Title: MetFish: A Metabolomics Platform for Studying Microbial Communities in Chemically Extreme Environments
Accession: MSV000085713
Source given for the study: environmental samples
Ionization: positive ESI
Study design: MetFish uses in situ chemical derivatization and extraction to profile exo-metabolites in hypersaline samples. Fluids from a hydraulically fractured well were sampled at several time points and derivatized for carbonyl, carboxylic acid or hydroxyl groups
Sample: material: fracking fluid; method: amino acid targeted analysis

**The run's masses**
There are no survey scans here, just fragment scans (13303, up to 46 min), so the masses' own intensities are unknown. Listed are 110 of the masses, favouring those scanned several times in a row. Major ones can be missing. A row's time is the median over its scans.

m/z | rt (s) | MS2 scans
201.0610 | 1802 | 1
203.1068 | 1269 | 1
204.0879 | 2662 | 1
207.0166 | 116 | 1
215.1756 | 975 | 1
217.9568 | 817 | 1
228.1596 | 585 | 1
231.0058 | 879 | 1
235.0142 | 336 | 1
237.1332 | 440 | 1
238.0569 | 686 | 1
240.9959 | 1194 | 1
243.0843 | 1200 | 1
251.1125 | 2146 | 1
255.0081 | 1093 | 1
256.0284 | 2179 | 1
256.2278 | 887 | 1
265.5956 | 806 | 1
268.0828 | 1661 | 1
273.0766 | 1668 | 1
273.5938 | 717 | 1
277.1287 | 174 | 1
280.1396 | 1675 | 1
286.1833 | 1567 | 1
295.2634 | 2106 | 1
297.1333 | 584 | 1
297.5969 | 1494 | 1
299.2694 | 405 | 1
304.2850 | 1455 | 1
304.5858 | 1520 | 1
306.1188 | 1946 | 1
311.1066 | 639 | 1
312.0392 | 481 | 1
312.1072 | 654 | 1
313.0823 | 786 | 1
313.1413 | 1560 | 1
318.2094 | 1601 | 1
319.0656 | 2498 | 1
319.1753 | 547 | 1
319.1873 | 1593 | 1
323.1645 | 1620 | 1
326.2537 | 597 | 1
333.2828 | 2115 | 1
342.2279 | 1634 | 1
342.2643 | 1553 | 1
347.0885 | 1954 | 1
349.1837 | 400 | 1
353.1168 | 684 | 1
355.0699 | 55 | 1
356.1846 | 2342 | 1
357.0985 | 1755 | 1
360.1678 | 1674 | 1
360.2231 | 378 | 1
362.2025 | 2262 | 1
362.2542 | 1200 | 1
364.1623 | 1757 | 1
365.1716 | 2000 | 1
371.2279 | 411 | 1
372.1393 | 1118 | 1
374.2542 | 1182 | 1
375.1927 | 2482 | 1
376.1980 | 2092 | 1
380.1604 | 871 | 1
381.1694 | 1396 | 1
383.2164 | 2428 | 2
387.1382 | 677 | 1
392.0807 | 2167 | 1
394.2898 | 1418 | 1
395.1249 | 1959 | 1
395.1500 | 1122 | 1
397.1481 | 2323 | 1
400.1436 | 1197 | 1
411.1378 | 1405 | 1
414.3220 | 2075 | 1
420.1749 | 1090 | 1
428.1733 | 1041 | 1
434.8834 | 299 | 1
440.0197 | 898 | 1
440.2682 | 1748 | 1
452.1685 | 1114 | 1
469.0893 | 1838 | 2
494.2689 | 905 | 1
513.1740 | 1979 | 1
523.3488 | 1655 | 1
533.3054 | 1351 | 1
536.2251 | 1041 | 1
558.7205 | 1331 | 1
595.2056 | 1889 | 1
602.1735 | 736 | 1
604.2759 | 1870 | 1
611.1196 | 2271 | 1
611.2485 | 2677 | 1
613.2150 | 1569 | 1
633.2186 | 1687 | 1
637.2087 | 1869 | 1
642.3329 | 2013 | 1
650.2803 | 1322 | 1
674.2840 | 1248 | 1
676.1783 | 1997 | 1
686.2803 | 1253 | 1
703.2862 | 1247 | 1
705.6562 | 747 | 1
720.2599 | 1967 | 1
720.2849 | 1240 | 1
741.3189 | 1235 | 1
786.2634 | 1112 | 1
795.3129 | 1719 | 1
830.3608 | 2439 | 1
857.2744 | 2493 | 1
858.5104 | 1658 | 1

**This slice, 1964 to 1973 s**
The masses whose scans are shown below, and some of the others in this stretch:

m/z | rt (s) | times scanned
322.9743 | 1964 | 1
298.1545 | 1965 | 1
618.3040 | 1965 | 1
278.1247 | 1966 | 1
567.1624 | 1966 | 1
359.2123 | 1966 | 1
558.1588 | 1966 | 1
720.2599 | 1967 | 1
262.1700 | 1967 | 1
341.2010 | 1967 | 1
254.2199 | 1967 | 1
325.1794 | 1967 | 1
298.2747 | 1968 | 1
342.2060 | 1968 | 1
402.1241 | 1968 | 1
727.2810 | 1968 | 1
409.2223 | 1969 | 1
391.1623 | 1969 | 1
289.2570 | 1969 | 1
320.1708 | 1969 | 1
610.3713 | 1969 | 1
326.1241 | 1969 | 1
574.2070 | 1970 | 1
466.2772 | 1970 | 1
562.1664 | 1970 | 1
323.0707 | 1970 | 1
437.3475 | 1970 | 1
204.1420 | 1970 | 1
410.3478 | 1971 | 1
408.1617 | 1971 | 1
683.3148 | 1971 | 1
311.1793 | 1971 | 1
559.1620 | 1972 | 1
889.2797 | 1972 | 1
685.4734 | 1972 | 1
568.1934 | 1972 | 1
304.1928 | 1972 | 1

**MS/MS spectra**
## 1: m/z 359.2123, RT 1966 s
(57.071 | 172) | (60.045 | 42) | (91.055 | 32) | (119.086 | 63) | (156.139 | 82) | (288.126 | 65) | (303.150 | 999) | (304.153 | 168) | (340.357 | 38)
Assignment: The ion is C24H27N2O+.
Peaks: 57.071 = C4H9+ | 60.045 = C2H6NO+ | 119.086 = C9H11+ | 156.139 = C9H18NO+ | 303.150 = C20H19N2O+ (C4H8 lost)

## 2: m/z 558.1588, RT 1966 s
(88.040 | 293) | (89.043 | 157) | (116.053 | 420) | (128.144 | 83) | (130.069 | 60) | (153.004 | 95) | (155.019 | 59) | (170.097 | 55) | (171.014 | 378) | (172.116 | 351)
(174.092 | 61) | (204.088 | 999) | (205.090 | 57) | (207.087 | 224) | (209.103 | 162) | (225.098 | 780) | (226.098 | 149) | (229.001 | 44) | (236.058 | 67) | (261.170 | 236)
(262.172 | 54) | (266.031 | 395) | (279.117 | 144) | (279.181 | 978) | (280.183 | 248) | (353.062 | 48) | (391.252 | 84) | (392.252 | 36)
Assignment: Low-mass fragments fit 128.144 C8H18N+, 88.040 C3H6NO2+. Tentative formulas, best first: C31H28NO7S+, score 0.20; C23H32N3O9S2+, score 0.16. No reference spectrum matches.

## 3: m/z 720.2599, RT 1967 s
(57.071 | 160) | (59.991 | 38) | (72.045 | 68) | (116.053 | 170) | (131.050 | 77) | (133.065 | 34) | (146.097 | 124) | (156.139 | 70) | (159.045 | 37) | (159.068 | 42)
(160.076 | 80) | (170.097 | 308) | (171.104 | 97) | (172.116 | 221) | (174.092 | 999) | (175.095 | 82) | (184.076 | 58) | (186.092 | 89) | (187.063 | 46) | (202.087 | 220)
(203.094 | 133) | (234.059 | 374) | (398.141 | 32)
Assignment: Low-mass fragments fit 146.097 C10H12N+, 72.045 C3H6NO+, 57.071 C4H9+. Formula: undetermined. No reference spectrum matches.

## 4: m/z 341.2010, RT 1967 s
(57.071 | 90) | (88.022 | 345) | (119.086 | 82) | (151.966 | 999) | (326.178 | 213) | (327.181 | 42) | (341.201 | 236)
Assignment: Best ion formula, uncertain: C24H25N2+. Another ion of the same compound would help confirm this. Much of the strong signal is not assigned to this ion.

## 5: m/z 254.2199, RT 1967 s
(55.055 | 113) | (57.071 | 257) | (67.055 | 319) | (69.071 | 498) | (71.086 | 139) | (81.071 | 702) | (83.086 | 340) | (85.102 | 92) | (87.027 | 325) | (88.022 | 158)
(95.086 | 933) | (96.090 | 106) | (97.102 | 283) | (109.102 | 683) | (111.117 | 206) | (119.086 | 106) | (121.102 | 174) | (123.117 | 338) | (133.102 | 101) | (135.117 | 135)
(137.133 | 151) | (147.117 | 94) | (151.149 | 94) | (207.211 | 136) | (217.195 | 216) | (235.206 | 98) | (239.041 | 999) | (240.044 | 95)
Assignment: Low-mass fragments fit 85.102 C6H13+, 71.086 C5H11+, 57.071 C4H9+. Formula: undetermined. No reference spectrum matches.

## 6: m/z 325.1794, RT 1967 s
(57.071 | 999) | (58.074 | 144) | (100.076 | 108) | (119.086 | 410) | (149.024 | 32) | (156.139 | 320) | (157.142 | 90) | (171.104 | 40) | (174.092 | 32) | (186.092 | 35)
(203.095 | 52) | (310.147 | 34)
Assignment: Low-mass fragments fit 119.086 C9H11+, 100.076 C5H10NO+, 57.071 C4H9+. Tentative formulas, best first: C16H26ClN4O+, score 0.11. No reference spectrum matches.

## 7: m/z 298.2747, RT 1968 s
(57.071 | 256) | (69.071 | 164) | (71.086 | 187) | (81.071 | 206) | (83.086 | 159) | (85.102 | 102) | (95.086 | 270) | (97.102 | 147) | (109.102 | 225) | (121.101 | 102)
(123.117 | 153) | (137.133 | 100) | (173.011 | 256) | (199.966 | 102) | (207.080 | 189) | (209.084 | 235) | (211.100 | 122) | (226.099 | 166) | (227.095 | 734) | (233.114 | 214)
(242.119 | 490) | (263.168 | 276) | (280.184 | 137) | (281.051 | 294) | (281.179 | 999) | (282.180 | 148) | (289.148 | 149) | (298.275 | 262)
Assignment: Ion C18H36NO2+, likely [M+NH4]+ of C18H32O2; structure open. Much of the strong signal is not assigned to this ion.

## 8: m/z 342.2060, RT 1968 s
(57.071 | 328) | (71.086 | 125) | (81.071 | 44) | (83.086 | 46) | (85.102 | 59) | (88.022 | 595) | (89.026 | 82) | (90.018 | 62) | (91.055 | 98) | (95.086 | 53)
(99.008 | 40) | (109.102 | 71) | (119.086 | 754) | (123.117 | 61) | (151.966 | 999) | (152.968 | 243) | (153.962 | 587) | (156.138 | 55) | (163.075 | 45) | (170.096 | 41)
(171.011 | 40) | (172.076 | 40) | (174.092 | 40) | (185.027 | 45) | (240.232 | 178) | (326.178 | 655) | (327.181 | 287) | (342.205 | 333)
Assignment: Low-mass fragments fit 123.117 C9H15+, 119.086 C9H11+, 109.102 C8H13+, 95.086 C7H11+, 91.055 C7H7+, 85.102 C6H13+, 71.086 C5H11+, 57.071 C4H9+. Formula: undetermined. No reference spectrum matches.

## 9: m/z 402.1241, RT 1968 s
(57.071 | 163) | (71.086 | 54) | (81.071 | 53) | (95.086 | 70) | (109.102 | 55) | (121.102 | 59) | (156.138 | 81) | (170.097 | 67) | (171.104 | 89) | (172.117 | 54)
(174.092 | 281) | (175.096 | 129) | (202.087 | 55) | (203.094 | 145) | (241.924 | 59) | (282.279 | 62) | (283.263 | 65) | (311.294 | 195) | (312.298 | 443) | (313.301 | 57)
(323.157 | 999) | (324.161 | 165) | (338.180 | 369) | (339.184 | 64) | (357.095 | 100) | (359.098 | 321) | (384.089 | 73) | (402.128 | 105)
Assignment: Low-mass fragments fit 121.102 C9H13+, 109.102 C8H13+, 95.086 C7H11+, 81.071 C6H9+, 71.086 C5H11+, 57.071 C4H9+. Formula: undetermined. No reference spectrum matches.

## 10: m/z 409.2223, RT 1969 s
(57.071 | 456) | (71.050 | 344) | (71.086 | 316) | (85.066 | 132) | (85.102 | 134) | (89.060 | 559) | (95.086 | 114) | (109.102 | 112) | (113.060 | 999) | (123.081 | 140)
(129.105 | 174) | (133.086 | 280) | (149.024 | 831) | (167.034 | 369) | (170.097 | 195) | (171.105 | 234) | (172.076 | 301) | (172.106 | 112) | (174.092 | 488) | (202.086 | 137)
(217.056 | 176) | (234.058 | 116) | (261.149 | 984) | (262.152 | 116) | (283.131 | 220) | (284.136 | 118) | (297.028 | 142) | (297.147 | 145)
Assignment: Best ion formula, uncertain: C22H33O7+.
Peaks: 57.071 = C4H9+ | 71.050 = C4H7O+ | 71.086 = C5H11+ | 85.066 = C5H9O+ | 85.102 = C6H13+ | 89.060 = C4H9O2+ | 95.086 = C7H11+ | 109.102 = C8H13+ | 113.060 = C6H9O2+ | 123.081 = C8H11O+ | 133.086 = C6H13O3+ | 149.024 = C8H5O3+ | 167.034 = C8H7O4+ | 261.149 = C16H21O3+

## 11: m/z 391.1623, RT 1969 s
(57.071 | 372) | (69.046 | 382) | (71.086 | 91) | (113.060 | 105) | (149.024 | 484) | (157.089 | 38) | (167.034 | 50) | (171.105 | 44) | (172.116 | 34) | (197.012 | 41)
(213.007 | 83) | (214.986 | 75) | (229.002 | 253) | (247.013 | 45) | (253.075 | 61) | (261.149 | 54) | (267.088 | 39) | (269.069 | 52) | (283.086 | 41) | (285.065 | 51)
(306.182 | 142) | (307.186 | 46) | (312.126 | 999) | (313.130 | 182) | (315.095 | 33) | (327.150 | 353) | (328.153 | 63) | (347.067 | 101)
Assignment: Low-mass fragments fit 113.060 C6H9O2+, 71.086 C5H11+, 69.046 C3H5N2+, 57.071 C4H9+. Formula: undetermined. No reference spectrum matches.

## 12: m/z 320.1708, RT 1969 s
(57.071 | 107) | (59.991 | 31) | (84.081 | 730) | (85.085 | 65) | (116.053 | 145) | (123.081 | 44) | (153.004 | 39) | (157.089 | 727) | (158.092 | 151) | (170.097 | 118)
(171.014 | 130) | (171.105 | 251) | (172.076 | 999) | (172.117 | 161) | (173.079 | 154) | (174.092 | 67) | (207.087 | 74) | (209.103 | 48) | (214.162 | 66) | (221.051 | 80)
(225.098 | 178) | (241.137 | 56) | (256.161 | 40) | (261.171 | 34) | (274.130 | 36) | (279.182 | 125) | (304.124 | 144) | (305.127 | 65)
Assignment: Tentative formulas, best first: C14H26NO7+, score 0.56. Under C14H26NO7+: peaks explained: 225.098 C8H17O7+, 209.103 C8H17O6+, 207.087 C8H15O6+, 172.076 C11H10NO+, 123.081 C8H11O+, 57.071 C4H9+. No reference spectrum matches.

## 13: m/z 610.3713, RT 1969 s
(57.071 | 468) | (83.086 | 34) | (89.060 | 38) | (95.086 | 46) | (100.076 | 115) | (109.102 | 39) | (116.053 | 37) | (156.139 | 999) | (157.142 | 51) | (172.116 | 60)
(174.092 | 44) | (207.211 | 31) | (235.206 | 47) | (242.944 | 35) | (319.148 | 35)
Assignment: Low-mass fragments fit 100.076 C5H10NO+, 57.071 C4H9+. Formula: undetermined. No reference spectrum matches.

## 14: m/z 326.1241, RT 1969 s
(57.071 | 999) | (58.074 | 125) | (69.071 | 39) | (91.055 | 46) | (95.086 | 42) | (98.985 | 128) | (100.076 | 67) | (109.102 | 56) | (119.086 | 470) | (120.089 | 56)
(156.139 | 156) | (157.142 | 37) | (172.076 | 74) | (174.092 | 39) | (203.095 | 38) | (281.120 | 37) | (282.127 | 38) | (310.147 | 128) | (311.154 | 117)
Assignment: Tentative formulas, best first: C15H20NO7+, score 0.53. Under C15H20NO7+: peaks explained: 172.076 C11H10NO+, 119.086 C9H11+, 109.102 C8H13+, 95.086 C7H11+, 91.055 C7H7+, 57.071 C4H9+. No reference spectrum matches.

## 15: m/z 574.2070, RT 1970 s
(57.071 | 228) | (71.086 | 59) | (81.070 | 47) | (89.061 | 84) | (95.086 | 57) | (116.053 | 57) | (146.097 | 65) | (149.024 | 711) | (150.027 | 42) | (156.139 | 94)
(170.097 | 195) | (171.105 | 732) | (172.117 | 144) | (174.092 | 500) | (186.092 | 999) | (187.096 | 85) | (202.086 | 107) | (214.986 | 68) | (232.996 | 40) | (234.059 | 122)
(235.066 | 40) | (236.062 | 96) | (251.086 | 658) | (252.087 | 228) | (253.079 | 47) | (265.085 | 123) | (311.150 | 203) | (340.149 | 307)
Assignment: Low-mass fragments fit 146.097 C10H12N+, 95.086 C7H11+, 89.061 C4H9O2+, 71.086 C5H11+, 57.071 C4H9+. Formula: undetermined. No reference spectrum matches.

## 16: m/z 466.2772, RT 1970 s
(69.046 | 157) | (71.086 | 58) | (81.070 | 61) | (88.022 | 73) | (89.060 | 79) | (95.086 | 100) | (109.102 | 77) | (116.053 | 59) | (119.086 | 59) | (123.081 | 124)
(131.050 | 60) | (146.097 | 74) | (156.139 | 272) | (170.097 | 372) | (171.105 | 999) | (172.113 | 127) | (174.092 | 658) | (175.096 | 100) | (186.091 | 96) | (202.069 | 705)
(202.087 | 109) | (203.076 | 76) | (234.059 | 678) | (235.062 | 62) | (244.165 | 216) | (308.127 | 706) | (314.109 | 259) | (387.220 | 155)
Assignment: Low-mass fragments fit 172.113 C12H14N+, 146.097 C10H12N+, 119.086 C9H11+, 109.102 C8H13+, 95.086 C7H11+, 89.060 C4H9O2+, 81.070 C6H9+, 71.086 C5H11+, 69.046 C3H5N2+. Formula: undetermined. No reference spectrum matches.

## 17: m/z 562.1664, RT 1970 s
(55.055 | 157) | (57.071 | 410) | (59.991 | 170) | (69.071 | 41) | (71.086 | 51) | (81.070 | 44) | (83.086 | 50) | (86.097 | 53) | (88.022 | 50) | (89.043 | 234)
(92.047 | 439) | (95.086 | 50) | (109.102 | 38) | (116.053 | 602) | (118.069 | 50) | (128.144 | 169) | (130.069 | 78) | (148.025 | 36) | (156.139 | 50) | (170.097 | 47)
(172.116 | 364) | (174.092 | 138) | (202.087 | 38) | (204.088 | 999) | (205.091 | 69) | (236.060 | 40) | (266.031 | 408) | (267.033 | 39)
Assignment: Low-mass fragments fit 128.144 C8H18N+, 86.097 C5H12N+, 83.086 C6H11+, 71.086 C5H11+, 57.071 C4H9+, 55.055 C4H7+. Formula: undetermined. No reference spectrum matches.

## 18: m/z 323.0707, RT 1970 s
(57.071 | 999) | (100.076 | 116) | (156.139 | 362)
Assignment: Low-mass fragments fit 100.076 C5H10NO+, 57.071 C4H9+. Formula: undetermined. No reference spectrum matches.

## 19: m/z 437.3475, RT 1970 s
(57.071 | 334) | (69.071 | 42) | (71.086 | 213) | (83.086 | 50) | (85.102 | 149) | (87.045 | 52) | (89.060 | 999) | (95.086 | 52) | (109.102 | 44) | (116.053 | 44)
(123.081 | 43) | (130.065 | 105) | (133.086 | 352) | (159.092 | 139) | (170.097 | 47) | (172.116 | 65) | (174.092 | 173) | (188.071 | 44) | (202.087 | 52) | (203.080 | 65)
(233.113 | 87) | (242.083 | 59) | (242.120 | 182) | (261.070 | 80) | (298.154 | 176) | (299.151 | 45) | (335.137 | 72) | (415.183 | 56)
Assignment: Low-mass fragments fit 159.092 C10H11N2+, 130.065 C9H8N+, 95.086 C7H11+, 89.060 C4H9O2+, 87.045 C4H7O2+, 85.102 C6H13+, 83.086 C6H11+, 71.086 C5H11+, 57.071 C4H9+. Often a marker: 89.060 (polyethylene glycol unit); isomers are possible. Tentative formulas, best first: C23H49O7+, score 0.44. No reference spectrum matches.

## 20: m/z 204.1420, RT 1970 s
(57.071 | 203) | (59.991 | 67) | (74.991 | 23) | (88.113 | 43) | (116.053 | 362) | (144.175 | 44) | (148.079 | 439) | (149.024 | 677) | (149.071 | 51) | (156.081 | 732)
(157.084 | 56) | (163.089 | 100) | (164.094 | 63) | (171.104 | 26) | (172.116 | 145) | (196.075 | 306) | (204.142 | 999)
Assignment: Best ion formula, uncertain: C10H22NOS+. The call may need more than this one scan.

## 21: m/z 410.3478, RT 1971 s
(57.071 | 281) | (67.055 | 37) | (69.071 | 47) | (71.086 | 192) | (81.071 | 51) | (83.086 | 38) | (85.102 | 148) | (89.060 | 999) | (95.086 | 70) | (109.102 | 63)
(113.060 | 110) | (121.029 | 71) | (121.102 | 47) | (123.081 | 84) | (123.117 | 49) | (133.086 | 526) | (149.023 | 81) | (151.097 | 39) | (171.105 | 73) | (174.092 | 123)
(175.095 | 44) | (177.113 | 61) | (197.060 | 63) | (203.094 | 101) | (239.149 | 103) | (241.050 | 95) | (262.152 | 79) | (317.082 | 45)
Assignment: Best ion formula, uncertain: C21H48NO6+.
Candidates for C21H44O6 [M+NH4]+, with the chance of each: 2-[2-[2-[2-(2-undecoxyethoxy)ethoxy]ethoxy]ethoxy]ethanol, CCCCCCCCCCCOCCOCCOCCOCCOCCO 38% | CCCCCCC(C)CCCOCCOCCOCCOCCOCCO 4% | something else 58%
Peaks: 57.071 = C4H9+ | 69.071 = C5H9+ | 71.086 = C5H11+ | 81.071 = C6H9+ | 85.102 = C6H13+ | 95.086 = C7H11+ | 109.102 = C8H13+ | 113.060 = C6H9O2+ | 121.102 = C9H13+ | 123.081 = C8H11O+ | 123.117 = C9H15+ | 239.149 = C10H23O6+

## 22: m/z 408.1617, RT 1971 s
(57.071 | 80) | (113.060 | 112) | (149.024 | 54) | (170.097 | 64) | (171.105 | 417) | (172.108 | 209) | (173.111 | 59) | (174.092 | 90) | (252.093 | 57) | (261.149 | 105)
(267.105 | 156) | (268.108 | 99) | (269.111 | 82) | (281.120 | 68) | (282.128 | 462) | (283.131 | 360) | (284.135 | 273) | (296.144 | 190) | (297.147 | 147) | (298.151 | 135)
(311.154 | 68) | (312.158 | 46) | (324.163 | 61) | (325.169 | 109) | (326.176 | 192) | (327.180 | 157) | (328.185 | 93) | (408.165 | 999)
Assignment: Low-mass fragments fit 113.060 C6H9O2+, 57.071 C4H9+. Formula: undetermined. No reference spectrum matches.

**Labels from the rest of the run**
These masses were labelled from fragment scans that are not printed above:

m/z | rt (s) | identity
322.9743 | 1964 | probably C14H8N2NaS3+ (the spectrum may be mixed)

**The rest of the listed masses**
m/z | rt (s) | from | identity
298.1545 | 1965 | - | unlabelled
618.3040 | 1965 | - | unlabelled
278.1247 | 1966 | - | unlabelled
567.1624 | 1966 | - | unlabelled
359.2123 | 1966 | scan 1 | C24H27N2O+
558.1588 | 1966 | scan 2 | unlabelled
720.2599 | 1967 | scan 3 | unlabelled
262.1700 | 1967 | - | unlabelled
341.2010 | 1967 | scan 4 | tentatively C24H25N2+ (the spectrum may be mixed)
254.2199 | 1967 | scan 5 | unlabelled
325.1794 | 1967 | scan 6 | unlabelled
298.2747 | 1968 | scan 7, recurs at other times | probably C18H32O2 [M+NH4]+ (the spectrum may be mixed) (perhaps background, or a peak's tail)
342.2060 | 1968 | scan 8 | unlabelled
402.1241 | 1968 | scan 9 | unlabelled
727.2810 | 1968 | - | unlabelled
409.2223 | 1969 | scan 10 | tentatively C22H33O7+
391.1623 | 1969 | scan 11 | unlabelled
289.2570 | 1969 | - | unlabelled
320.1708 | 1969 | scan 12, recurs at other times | unlabelled (perhaps background, or a peak's tail)
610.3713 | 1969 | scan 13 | unlabelled
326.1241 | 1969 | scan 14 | unlabelled
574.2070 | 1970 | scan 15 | unlabelled
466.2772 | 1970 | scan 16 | unlabelled
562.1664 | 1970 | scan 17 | unlabelled
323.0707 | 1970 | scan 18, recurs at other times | unlabelled (perhaps background, or a peak's tail)
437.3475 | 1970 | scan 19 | unlabelled
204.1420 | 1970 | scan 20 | tentatively C10H22NOS+
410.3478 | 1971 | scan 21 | tentatively C21H48NO6+
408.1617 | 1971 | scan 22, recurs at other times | unlabelled (perhaps background, or a peak's tail)
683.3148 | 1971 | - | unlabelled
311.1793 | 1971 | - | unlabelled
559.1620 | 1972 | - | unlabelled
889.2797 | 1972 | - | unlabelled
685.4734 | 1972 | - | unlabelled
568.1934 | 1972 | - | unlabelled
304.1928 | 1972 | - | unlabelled